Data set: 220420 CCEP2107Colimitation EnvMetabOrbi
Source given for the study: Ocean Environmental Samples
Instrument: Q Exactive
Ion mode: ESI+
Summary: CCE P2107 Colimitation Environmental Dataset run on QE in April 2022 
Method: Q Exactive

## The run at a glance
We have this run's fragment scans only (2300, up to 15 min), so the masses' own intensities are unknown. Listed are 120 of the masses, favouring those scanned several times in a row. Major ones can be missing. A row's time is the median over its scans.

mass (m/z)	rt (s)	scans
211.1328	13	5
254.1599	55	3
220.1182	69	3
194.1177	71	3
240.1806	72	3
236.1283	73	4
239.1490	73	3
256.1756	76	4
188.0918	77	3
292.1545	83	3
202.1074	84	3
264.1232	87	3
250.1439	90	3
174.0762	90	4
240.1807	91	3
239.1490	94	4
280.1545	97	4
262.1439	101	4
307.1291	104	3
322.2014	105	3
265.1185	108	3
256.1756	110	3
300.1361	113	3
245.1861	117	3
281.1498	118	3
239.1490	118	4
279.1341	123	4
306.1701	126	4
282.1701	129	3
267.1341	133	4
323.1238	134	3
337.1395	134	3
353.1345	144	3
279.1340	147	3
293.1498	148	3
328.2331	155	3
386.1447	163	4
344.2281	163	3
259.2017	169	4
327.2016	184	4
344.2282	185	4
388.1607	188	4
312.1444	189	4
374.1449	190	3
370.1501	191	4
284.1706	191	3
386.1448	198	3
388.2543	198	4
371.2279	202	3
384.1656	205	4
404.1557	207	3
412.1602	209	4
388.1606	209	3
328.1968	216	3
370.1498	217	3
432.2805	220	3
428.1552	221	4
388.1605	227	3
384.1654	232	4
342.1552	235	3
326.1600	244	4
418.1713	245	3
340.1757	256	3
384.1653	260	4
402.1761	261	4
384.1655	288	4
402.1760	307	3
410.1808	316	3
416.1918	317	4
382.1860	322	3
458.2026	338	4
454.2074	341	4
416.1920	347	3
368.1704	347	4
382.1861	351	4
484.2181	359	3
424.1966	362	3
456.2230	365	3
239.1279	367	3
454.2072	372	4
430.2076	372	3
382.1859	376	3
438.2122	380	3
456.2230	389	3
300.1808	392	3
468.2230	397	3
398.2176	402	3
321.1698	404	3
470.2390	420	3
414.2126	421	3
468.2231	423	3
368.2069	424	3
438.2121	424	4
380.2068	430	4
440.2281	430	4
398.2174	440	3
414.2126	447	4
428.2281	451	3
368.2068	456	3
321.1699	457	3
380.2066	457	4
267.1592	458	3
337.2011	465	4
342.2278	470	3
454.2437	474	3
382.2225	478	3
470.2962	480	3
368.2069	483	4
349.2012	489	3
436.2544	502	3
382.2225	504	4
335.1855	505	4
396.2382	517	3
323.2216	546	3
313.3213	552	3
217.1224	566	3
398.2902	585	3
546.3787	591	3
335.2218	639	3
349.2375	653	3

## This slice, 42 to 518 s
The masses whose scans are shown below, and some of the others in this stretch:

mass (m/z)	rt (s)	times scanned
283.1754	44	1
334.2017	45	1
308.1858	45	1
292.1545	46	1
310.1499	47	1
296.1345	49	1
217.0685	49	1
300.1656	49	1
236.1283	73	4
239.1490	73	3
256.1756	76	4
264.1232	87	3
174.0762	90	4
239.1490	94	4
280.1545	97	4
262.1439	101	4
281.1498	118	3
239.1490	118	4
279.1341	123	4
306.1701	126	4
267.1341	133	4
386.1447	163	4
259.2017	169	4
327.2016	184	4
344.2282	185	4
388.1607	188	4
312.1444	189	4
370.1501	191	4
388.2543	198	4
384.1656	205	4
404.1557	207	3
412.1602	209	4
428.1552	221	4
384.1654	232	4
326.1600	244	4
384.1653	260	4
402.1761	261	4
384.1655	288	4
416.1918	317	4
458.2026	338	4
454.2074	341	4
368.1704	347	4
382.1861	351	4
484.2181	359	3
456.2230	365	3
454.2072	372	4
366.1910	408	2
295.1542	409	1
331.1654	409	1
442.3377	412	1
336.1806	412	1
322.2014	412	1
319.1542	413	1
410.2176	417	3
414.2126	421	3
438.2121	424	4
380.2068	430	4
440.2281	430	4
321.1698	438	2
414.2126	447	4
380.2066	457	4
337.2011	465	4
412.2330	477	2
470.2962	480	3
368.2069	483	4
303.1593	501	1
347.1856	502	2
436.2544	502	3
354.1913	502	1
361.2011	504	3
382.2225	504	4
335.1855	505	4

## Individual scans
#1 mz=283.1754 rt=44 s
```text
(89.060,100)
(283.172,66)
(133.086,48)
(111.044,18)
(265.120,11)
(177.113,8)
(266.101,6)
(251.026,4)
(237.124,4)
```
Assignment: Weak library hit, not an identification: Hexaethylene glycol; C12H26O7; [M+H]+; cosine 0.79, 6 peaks. Ranked ion formulas (unconfirmed): C12H27O7+, score 0.63. Top candidate: [M+H]+ of C12H26O7. Under C12H27O7+: assigned ions: 177.113 C8H17O4+, 133.086 C6H13O3+, 111.044 C6H7O2+, 89.060 C4H9O2+.

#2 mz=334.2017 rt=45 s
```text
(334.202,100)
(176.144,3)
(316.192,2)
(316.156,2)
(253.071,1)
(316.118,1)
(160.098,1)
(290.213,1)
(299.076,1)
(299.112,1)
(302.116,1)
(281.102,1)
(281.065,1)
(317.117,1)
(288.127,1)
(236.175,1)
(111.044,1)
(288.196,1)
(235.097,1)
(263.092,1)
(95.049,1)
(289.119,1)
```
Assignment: Tentative composition C19H28NO4+.

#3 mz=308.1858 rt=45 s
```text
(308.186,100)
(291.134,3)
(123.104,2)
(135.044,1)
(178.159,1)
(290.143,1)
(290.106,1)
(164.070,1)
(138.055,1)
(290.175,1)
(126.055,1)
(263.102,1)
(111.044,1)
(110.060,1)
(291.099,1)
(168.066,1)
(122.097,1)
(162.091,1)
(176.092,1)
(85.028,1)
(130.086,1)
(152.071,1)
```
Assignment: Tentative composition C17H26NO4+.
Peak assignments:
85.028 C4H5O2+
110.060 C6H8NO+
111.044 C6H7O2+
122.097 C8H12N+
126.055 C6H8NO2+
130.086 C6H12NO2+
135.044 C8H7O2+
138.055 C7H8NO2+
152.071 C8H10NO2+
162.091 C10H12NO+
164.070 C9H10NO2+
168.066 C8H10NO3+
176.092 C7H14NO4+
178.159 C12H20N+
290.175 C17H24NO3+
308.186 C17H26NO4+ (precursor)

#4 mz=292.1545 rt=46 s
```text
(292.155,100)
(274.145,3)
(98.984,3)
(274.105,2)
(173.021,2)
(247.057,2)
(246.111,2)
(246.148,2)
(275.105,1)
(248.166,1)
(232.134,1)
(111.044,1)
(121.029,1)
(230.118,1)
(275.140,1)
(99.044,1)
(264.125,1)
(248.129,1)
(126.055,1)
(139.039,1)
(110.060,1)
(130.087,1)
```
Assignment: Likely formula C16H21NO4 ([M+H]+, ion C16H22NO4+).
Ranked candidates for C16H21NO4 [M+H]+:
4-cyano-4-(3,4-dimethoxyphenyl)-5-methylhexanoic acid, COc1ccc(C(C#N)(CCC(=O)O)C(C)C)cc1OC (0.13)
something else (0.87)
Peak assignments:
99.044 C5H7O2+
110.060 C6H8NO+
111.044 C6H7O2+
121.029 C7H5O2+
126.055 C6H8NO2+
130.087 C6H12NO2+
139.039 C7H7O3+
230.118 C14H16NO2+
232.134 C14H18NO2+
248.129 C14H18NO3+
274.145 C16H20NO3+
292.155 C16H22NO4+ (precursor)

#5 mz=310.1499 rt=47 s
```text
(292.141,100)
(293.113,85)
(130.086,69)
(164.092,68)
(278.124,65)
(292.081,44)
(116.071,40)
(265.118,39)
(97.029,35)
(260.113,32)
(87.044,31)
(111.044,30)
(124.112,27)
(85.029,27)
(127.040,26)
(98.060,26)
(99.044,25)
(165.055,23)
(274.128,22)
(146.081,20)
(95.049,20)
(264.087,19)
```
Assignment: Tentative composition C12H24NO8+.
Peak assignments:
85.029 C4H5O2+
87.044 C4H7O2+
95.049 C6H7O+
97.029 C5H5O2+
98.060 C5H8NO+
99.044 C5H7O2+
111.044 C6H7O2+
116.071 C5H10NO2+
124.112 C8H14N+
127.040 C6H7O3+
130.086 C6H12NO2+
146.081 C6H12NO3+
164.092 C6H14NO4+
165.055 C9H9O3+
260.113 C11H18NO6+
274.128 C12H20NO6+
278.124 C11H20NO7+

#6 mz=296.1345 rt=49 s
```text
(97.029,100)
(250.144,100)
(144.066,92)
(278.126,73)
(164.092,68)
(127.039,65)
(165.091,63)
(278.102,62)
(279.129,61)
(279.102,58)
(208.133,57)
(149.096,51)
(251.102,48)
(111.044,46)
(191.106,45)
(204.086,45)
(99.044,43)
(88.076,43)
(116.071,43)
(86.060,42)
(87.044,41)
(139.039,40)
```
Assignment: Tentative composition C11H22NO8+. This scan alone may not settle the call.
Peak assignments:
87.044 C4H7O2+
97.029 C5H5O2+
99.044 C5H7O2+
111.044 C6H7O2+
127.039 C6H7O3+
139.039 C7H7O3+
149.096 C10H13O+
164.092 C6H14NO4+
165.091 C10H13O2+
204.086 C8H14NO5+

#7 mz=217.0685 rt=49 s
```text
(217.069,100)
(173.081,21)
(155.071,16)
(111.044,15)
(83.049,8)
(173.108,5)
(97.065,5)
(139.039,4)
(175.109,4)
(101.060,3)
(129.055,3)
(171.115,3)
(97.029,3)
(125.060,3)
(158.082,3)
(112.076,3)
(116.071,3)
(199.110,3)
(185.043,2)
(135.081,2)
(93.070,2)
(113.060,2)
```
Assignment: Tentative composition C7H14NaO6+.

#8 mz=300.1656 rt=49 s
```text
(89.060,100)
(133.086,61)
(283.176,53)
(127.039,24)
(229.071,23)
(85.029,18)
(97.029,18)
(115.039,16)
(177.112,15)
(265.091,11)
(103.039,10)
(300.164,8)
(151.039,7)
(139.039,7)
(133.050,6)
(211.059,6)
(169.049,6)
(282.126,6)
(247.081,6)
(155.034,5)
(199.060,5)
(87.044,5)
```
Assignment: By mass alone: 133.086 C6H13O3+, 97.029 C5H5O2+, 89.060 C4H9O2+, 85.029 C4H5O2+.

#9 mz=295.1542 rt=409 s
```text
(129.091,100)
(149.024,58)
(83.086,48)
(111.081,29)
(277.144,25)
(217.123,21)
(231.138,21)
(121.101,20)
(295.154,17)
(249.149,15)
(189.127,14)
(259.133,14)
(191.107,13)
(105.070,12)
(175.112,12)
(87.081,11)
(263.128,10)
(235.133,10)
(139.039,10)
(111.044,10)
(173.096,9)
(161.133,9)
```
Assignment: Likely formula C16H22O5 ([M+H]+, ion C16H23O5+).
Peak assignments:
83.086 C6H11+
87.081 C5H11O+
105.070 C8H9+
111.044 C6H7O2+
111.081 C7H11O+
121.101 C9H13+
129.091 C7H13O2+
139.039 C7H7O3+
149.024 C8H5O3+
161.133 C12H17+
173.096 C12H13O+
175.112 C12H15O+
189.127 C13H17O+
191.107 C12H15O2+
217.123 C14H17O2+
231.138 C15H19O2+
235.133 C14H19O3+
249.149 C15H21O3+
259.133 C16H19O3+
263.128 C15H19O4+
277.144 C16H21O4+
295.154 C16H23O5+ (precursor)

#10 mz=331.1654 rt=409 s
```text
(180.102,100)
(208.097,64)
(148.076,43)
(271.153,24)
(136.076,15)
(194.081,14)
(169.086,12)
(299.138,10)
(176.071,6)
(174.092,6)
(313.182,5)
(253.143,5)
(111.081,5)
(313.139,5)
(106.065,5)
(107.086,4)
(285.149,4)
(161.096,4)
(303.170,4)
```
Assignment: Ion formula C18H23N2O4+; adduct and structure open.
Peak assignments:
106.065 C7H8N+
107.086 C8H11+
111.081 C7H11O+
136.076 C8H10NO+
148.076 C9H10NO+
161.096 C11H13O+
169.086 C9H13O3+
174.092 C11H12NO+
176.071 C10H10NO2+
180.102 C10H14NO2+
194.081 C10H12NO3+
208.097 C11H14NO3+
253.143 C14H21O4+
299.138 C17H19N2O3+
303.170 C17H23N2O3+

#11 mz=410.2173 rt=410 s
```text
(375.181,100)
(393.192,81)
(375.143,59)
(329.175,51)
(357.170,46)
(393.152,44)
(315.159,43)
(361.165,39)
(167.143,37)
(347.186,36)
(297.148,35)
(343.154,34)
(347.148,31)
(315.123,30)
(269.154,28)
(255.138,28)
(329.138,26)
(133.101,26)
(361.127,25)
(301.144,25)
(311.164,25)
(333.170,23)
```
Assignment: Likely formula C21H28O7 ([M+NH4]+, ion C21H32NO7+).
Peak assignments:
133.101 C10H13+
167.143 C11H19O+
269.154 C18H21O2+
297.148 C19H21O3+
301.144 C18H21O4+
311.164 C20H23O3+
315.123 C18H19O5+
315.159 C19H23O4+
329.138 C19H21O5+
329.175 C20H25O4+
333.170 C19H25O5+
343.154 C20H23O5+
347.148 C19H23O6+
347.186 C20H27O5+
357.170 C21H25O5+
361.165 C20H25O6+
375.181 C21H27O6+
393.192 C21H29O7+

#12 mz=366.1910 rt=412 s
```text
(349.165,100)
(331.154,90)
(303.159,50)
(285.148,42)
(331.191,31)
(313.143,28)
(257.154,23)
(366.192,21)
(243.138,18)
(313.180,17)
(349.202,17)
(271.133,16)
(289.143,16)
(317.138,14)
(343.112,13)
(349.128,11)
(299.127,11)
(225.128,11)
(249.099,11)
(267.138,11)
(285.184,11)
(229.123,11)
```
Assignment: Likely formula C19H24O6 ([M+NH4]+, ion C19H28NO6+).
Peak assignments:
225.128 C16H17O+
229.123 C15H17O2+
243.138 C16H19O2+
249.099 C13H15NO4+•
257.154 C17H21O2+
267.138 C18H19O2+
271.133 C17H19O3+
285.148 C18H21O3+
289.143 C17H21O4+
303.159 C18H23O4+
313.143 C19H21O4+
317.138 C18H21O5+
331.154 C19H23O5+
349.165 C19H25O6+
366.192 C19H28NO6+ (precursor)

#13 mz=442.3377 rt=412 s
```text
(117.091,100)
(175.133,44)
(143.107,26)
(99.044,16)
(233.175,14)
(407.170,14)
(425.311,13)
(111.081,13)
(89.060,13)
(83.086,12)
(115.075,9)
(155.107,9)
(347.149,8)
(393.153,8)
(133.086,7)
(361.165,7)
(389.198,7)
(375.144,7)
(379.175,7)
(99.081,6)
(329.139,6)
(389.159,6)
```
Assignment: Likely formula C21H44O8 ([M+NH4]+, ion C21H48NO8+). Class: Organooxygen compounds.
Peak assignments:
83.086 C6H11+
89.060 C4H9O2+
99.044 C5H7O2+
99.081 C6H11O+
111.081 C7H11O+
115.075 C6H11O2+
117.091 C6H13O2+
133.086 C6H13O3+
143.107 C8H15O2+
155.107 C9H15O2+
175.133 C9H19O3+
233.175 C12H25O4+
425.311 C21H45O8+

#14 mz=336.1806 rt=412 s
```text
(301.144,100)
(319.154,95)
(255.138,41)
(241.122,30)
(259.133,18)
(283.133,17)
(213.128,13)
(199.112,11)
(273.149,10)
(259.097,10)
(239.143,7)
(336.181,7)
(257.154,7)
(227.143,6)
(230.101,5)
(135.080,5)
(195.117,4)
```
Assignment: Likely formula C18H22O5 ([M+NH4]+, ion C18H26NO5+).
Peak assignments:
135.080 C9H11O+
195.117 C15H15+
199.112 C14H15O+
213.128 C15H17O+
227.143 C16H19O+
239.143 C17H19O+
241.122 C16H17O2+
255.138 C17H19O2+
257.154 C17H21O2+
259.097 C15H15O4+
259.133 C16H19O3+
273.149 C17H21O3+
283.133 C18H19O3+
301.144 C18H21O4+
319.154 C18H23O5+
336.181 C18H26NO5+ (precursor)

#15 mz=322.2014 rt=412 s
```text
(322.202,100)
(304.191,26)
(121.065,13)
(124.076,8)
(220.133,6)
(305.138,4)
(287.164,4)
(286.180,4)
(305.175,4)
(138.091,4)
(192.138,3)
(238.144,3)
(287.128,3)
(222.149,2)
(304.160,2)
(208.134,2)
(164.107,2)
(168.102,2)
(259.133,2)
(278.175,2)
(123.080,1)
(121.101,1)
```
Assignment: Ion formula C18H28NO4+; adduct and structure open.
Peak assignments:
121.065 C8H9O+
121.101 C9H13+
123.080 C8H11O+
124.076 C7H10NO+
138.091 C8H12NO+
164.107 C10H14NO+
168.102 C9H14NO2+
192.138 C12H18NO+
208.134 C12H18NO2+
220.133 C13H18NO2+
222.149 C13H20NO2+
238.144 C13H20NO3+
259.133 C16H19O3+
278.175 C16H24NO3+
286.180 C18H24NO2+
287.164 C18H23O3+
304.191 C18H26NO3+
305.175 C18H25O4+
322.202 C18H28NO4+ (precursor)

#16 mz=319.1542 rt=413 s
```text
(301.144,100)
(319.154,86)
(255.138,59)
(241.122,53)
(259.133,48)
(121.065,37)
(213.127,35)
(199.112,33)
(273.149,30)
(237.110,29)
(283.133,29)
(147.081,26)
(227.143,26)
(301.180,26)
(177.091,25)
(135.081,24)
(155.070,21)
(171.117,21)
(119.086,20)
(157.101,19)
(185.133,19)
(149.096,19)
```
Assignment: Appears at about the same time as scan 14, and together they fit one molecule, C18H22O5, as [M+NH4]+ there and [M+H]+ here. The ion is then C18H23O5+.
Peak assignments:
119.086 C9H11+
121.065 C8H9O+
135.081 C9H11O+
147.081 C10H11O+
149.096 C10H13O+
155.070 C8H11O3+
157.101 C12H13+
171.117 C13H15+
177.091 C11H13O2+
185.133 C14H17+
199.112 C14H15O+
213.127 C15H17O+
227.143 C16H19O+
241.122 C16H17O2+
255.138 C17H19O2+
259.133 C16H19O3+
273.149 C17H21O3+
283.133 C18H19O3+
301.144 C18H21O4+
319.154 C18H23O5+ (precursor)

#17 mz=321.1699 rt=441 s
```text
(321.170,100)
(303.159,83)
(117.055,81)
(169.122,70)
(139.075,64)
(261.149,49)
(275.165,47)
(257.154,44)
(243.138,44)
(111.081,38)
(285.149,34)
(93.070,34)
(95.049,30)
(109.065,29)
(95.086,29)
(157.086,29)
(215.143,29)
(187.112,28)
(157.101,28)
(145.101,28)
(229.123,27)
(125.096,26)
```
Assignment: Likely formula C18H24O5 ([M+H]+, ion C18H25O5+).
Peak assignments:
93.070 C7H9+
95.049 C6H7O+
95.086 C7H11+
109.065 C7H9O+
111.081 C7H11O+
117.055 C5H9O3+
125.096 C8H13O+
139.075 C8H11O2+
145.101 C11H13+
157.086 C8H13O3+
157.101 C12H13+
169.122 C10H17O2+
187.112 C13H15O+
215.143 C15H19O+
229.123 C15H17O2+
243.138 C16H19O2+
257.154 C17H21O2+
261.149 C16H21O3+
275.165 C17H23O3+
285.149 C18H21O3+
303.159 C18H23O4+
321.170 C18H25O5+ (precursor)

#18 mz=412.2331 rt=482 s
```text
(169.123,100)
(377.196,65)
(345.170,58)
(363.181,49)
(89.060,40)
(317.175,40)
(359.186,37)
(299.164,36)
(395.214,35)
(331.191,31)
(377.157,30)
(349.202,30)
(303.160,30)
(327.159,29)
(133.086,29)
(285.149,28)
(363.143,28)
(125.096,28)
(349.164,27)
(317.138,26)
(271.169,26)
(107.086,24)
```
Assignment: Likely formula C21H30O7 ([M+NH4]+, ion C21H34NO7+).
Peak assignments:
89.060 C4H9O2+
107.086 C8H11+
125.096 C8H13O+
133.086 C6H13O3+
169.123 C10H17O2+
271.169 C18H23O2+
285.149 C18H21O3+
299.164 C19H23O3+
303.160 C18H23O4+
317.138 C18H21O5+
317.175 C19H25O4+
327.159 C20H23O4+
331.191 C20H27O4+
345.170 C20H25O5+
349.202 C20H29O5+
359.186 C21H27O5+
363.181 C20H27O6+
377.196 C21H29O6+

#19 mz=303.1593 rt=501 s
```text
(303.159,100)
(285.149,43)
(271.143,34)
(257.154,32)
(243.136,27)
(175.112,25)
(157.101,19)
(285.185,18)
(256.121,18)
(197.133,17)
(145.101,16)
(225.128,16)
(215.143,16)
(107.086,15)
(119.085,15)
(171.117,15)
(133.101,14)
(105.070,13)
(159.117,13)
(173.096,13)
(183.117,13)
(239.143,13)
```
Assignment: Ion formula C18H23O4+; adduct and structure open.
Peak assignments:
105.070 C8H9+
107.086 C8H11+
119.085 C9H11+
133.101 C10H13+
145.101 C11H13+
157.101 C12H13+
159.117 C12H15+
171.117 C13H15+
173.096 C12H13O+
175.112 C12H15O+
183.117 C14H15+
197.133 C15H17+
215.143 C15H19O+
225.128 C16H17O+
239.143 C17H19O+
257.154 C17H21O2+
285.149 C18H21O3+
303.159 C18H23O4+ (precursor)

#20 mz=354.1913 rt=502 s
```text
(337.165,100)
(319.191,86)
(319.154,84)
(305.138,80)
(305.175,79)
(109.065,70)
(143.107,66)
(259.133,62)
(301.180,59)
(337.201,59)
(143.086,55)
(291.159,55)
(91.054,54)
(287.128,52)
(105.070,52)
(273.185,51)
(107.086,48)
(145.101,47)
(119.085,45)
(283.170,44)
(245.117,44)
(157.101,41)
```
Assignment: Ion formula C18H28NO6+; adduct and structure open.
Peak assignments:
91.054 C7H7+
105.070 C8H9+
107.086 C8H11+
109.065 C7H9O+
119.085 C9H11+
143.086 C11H11+
143.107 C8H15O2+
145.101 C11H13+
157.101 C12H13+
245.117 C15H17O3+
259.133 C16H19O3+
287.128 C17H19O4+
291.159 C17H23O4+
305.138 C17H21O5+
319.154 C18H23O5+
337.165 C18H25O6+

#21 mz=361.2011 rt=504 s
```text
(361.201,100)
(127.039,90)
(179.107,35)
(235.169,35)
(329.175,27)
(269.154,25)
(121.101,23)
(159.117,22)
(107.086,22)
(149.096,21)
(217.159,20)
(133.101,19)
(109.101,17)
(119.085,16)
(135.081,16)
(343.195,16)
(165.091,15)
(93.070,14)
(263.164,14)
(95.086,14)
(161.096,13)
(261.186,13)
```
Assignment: Ion formula C21H29O5+; adduct and structure open.
Peak assignments:
93.070 C7H9+
95.086 C7H11+
107.086 C8H11+
109.101 C8H13+
119.085 C9H11+
121.101 C9H13+
127.039 C6H7O3+
133.101 C10H13+
135.081 C9H11O+
149.096 C10H13O+
159.117 C12H15+
161.096 C11H13O+
165.091 C10H13O2+
179.107 C11H15O2+
217.159 C15H21O+
235.169 C15H23O2+
263.164 C16H23O3+
269.154 C18H21O2+
329.175 C20H25O4+
361.201 C21H29O5+ (precursor)

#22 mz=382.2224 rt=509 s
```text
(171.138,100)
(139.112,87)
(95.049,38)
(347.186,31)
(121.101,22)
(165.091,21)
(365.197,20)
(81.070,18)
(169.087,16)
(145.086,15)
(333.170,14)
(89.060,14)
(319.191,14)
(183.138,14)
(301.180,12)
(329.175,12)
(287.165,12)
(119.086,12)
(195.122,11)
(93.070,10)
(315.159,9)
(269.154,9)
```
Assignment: Likely formula C20H28O6 ([M+NH4]+, ion C20H32NO6+).
Peak assignments:
81.070 C6H9+
89.060 C4H9O2+
93.070 C7H9+
95.049 C6H7O+
119.086 C9H11+
121.101 C9H13+
139.112 C9H15O+
145.086 C7H13O3+
165.091 C10H13O2+
169.087 C9H13O3+
171.138 C10H19O2+
183.138 C11H19O2+
269.154 C18H21O2+
287.165 C18H23O3+
301.180 C19H25O3+
315.159 C19H23O4+
319.191 C19H27O4+
329.175 C20H25O4+
333.170 C19H25O5+
347.186 C20H27O5+
365.197 C20H29O6+

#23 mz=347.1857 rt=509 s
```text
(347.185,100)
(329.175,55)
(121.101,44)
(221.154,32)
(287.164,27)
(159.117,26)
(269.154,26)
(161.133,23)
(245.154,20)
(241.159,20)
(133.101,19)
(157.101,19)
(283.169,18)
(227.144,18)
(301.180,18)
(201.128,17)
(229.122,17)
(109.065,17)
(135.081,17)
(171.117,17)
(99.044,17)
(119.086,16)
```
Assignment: Elutes with scan 22, and together they fit one molecule, C20H28O6, as [M+NH4]+ there and [M+H-H2O]+ here. The ion is then C20H27O5+.
Peak assignments:
99.044 C5H7O2+
109.065 C7H9O+
119.086 C9H11+
121.101 C9H13+
133.101 C10H13+
135.081 C9H11O+
157.101 C12H13+
159.117 C12H15+
161.133 C12H17+
171.117 C13H15+
201.128 C14H17O+
221.154 C14H21O2+
227.144 C16H19O+
229.122 C15H17O2+
241.159 C17H21O+
245.154 C16H21O2+
269.154 C18H21O2+
283.169 C19H23O2+
287.164 C18H23O3+
301.180 C19H25O3+
329.175 C20H25O4+
347.185 C20H27O5+ (precursor)

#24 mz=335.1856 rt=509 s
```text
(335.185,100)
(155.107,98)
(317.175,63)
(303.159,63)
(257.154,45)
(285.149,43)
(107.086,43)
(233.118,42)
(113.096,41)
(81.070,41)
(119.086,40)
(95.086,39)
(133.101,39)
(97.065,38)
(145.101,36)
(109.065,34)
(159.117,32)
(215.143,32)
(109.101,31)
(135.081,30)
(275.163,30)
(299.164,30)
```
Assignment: Ion formula C19H27O5+; adduct and structure open.
Peak assignments:
81.070 C6H9+
95.086 C7H11+
97.065 C6H9O+
107.086 C8H11+
109.065 C7H9O+
109.101 C8H13+
113.096 C7H13O+
119.086 C9H11+
133.101 C10H13+
135.081 C9H11O+
145.101 C11H13+
155.107 C9H15O2+
159.117 C12H15+
215.143 C15H19O+
233.118 C14H17O3+
257.154 C17H21O2+
285.149 C18H21O3+
299.164 C19H23O3+
303.159 C18H23O4+
317.175 C19H25O4+
335.185 C19H27O5+ (precursor)

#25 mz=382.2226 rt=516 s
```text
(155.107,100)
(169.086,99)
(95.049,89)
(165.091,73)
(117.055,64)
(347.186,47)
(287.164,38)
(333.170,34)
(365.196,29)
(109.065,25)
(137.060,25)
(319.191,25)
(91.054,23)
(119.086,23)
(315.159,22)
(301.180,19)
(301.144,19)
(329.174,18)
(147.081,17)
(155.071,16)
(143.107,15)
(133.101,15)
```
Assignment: Likely formula C20H28O6 ([M+NH4]+, ion C20H32NO6+).
Peak assignments:
91.054 C7H7+
95.049 C6H7O+
109.065 C7H9O+
117.055 C5H9O3+
119.086 C9H11+
133.101 C10H13+
137.060 C8H9O2+
143.107 C8H15O2+
147.081 C10H11O+
155.071 C8H11O3+
155.107 C9H15O2+
165.091 C10H13O2+
169.086 C9H13O3+
287.164 C18H23O3+
301.144 C18H21O4+
301.180 C19H25O3+
315.159 C19H23O4+
319.191 C19H27O4+
329.174 C20H25O4+
333.170 C19H25O5+
347.186 C20H27O5+
365.196 C20H29O6+

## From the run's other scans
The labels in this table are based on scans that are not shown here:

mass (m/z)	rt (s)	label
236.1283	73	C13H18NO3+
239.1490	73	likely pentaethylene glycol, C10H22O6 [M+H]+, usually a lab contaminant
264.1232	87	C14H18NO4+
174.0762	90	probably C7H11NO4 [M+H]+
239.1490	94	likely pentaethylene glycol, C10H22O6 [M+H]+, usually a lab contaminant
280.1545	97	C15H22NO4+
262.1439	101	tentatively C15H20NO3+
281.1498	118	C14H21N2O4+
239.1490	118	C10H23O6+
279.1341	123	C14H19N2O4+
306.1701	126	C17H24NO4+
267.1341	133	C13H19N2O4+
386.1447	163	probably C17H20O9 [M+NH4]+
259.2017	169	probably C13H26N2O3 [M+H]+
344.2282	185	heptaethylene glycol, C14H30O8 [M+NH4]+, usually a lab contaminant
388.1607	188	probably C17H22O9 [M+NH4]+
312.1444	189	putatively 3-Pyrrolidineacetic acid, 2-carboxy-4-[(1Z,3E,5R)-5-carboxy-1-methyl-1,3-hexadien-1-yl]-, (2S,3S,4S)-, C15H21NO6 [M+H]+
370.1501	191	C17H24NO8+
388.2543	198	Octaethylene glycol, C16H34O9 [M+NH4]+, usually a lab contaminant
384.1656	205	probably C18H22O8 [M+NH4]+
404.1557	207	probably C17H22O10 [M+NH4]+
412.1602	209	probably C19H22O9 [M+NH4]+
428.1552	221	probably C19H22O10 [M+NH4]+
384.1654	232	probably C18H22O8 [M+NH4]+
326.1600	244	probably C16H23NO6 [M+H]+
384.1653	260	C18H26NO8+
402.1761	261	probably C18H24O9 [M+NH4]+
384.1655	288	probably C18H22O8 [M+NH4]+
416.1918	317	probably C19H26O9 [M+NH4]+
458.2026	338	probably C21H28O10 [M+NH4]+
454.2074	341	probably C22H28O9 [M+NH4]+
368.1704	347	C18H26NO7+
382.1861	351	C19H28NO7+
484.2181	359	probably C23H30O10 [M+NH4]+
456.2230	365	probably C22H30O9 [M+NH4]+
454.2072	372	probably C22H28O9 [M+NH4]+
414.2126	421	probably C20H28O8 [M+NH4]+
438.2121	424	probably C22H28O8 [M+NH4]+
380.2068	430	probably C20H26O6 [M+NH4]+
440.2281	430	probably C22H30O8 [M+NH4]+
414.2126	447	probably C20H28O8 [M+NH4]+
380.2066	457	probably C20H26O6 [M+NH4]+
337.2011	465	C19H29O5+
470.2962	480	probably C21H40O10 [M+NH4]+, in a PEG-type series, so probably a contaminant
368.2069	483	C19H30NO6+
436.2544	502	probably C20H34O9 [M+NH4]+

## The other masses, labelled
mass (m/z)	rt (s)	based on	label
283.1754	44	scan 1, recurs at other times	unknown (perhaps background, or a peak's tail)
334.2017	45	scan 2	tentatively C19H28NO4+
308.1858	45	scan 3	tentatively C17H26NO4+
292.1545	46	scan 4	probably C16H21NO4 [M+H]+
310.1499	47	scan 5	tentatively C12H24NO8+
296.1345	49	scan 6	tentatively C11H22NO8+
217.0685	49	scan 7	tentatively C7H14NaO6+
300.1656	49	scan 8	unknown
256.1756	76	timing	probably [M+NH4]+ of the molecule that gives 239.1490 (likely pentaethylene glycol), usually a lab contaminant
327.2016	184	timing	probably [M+H]+ of the molecule that gives 344.2282 (heptaethylene glycol), usually a lab contaminant
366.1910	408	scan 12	probably C19H24O6 [M+NH4]+
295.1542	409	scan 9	probably C16H22O5 [M+H]+
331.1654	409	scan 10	C18H23N2O4+
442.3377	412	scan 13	probably C21H44O8 [M+NH4]+
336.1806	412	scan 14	probably C18H22O5 [M+NH4]+
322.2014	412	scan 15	C18H28NO4+
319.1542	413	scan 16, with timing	probably [M+H]+ of the molecule that gives 336.1806 (C18H22O5)
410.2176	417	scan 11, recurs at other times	probably C21H28O7 [M+NH4]+ (perhaps background, or a peak's tail)
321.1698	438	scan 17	probably C18H24O5 [M+H]+
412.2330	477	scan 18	probably C21H30O7 [M+NH4]+
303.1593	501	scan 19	C18H23O4+
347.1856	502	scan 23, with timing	probably [M+H-H2O]+ of the molecule that gives 382.2225 (C20H28O6)
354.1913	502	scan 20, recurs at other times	C18H28NO6+ (perhaps background, or a peak's tail)
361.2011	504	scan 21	C21H29O5+
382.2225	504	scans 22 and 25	probably C20H28O6 [M+NH4]+
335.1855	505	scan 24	C19H27O5+

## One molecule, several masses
- At 73 s, 2 masses probably come from one molecule, likely pentaethylene glycol (C10H22O6), usually a lab contaminant: 239.1490 [M+H]+ and 256.1756 [M+NH4]+.
- At 185 s, 2 masses probably come from one molecule, heptaethylene glycol (C14H30O8), usually a lab contaminant: 344.2282 [M+NH4]+ and 327.2016 [M+H]+.
- At 412 s, 2 masses probably come from one molecule, C18H22O5: 336.1806 [M+NH4]+ and 319.1542 [M+H]+.
- At 504 s, 2 masses probably come from one molecule, C20H28O6: 382.2225 [M+NH4]+ and 347.1856 [M+H-H2O]+.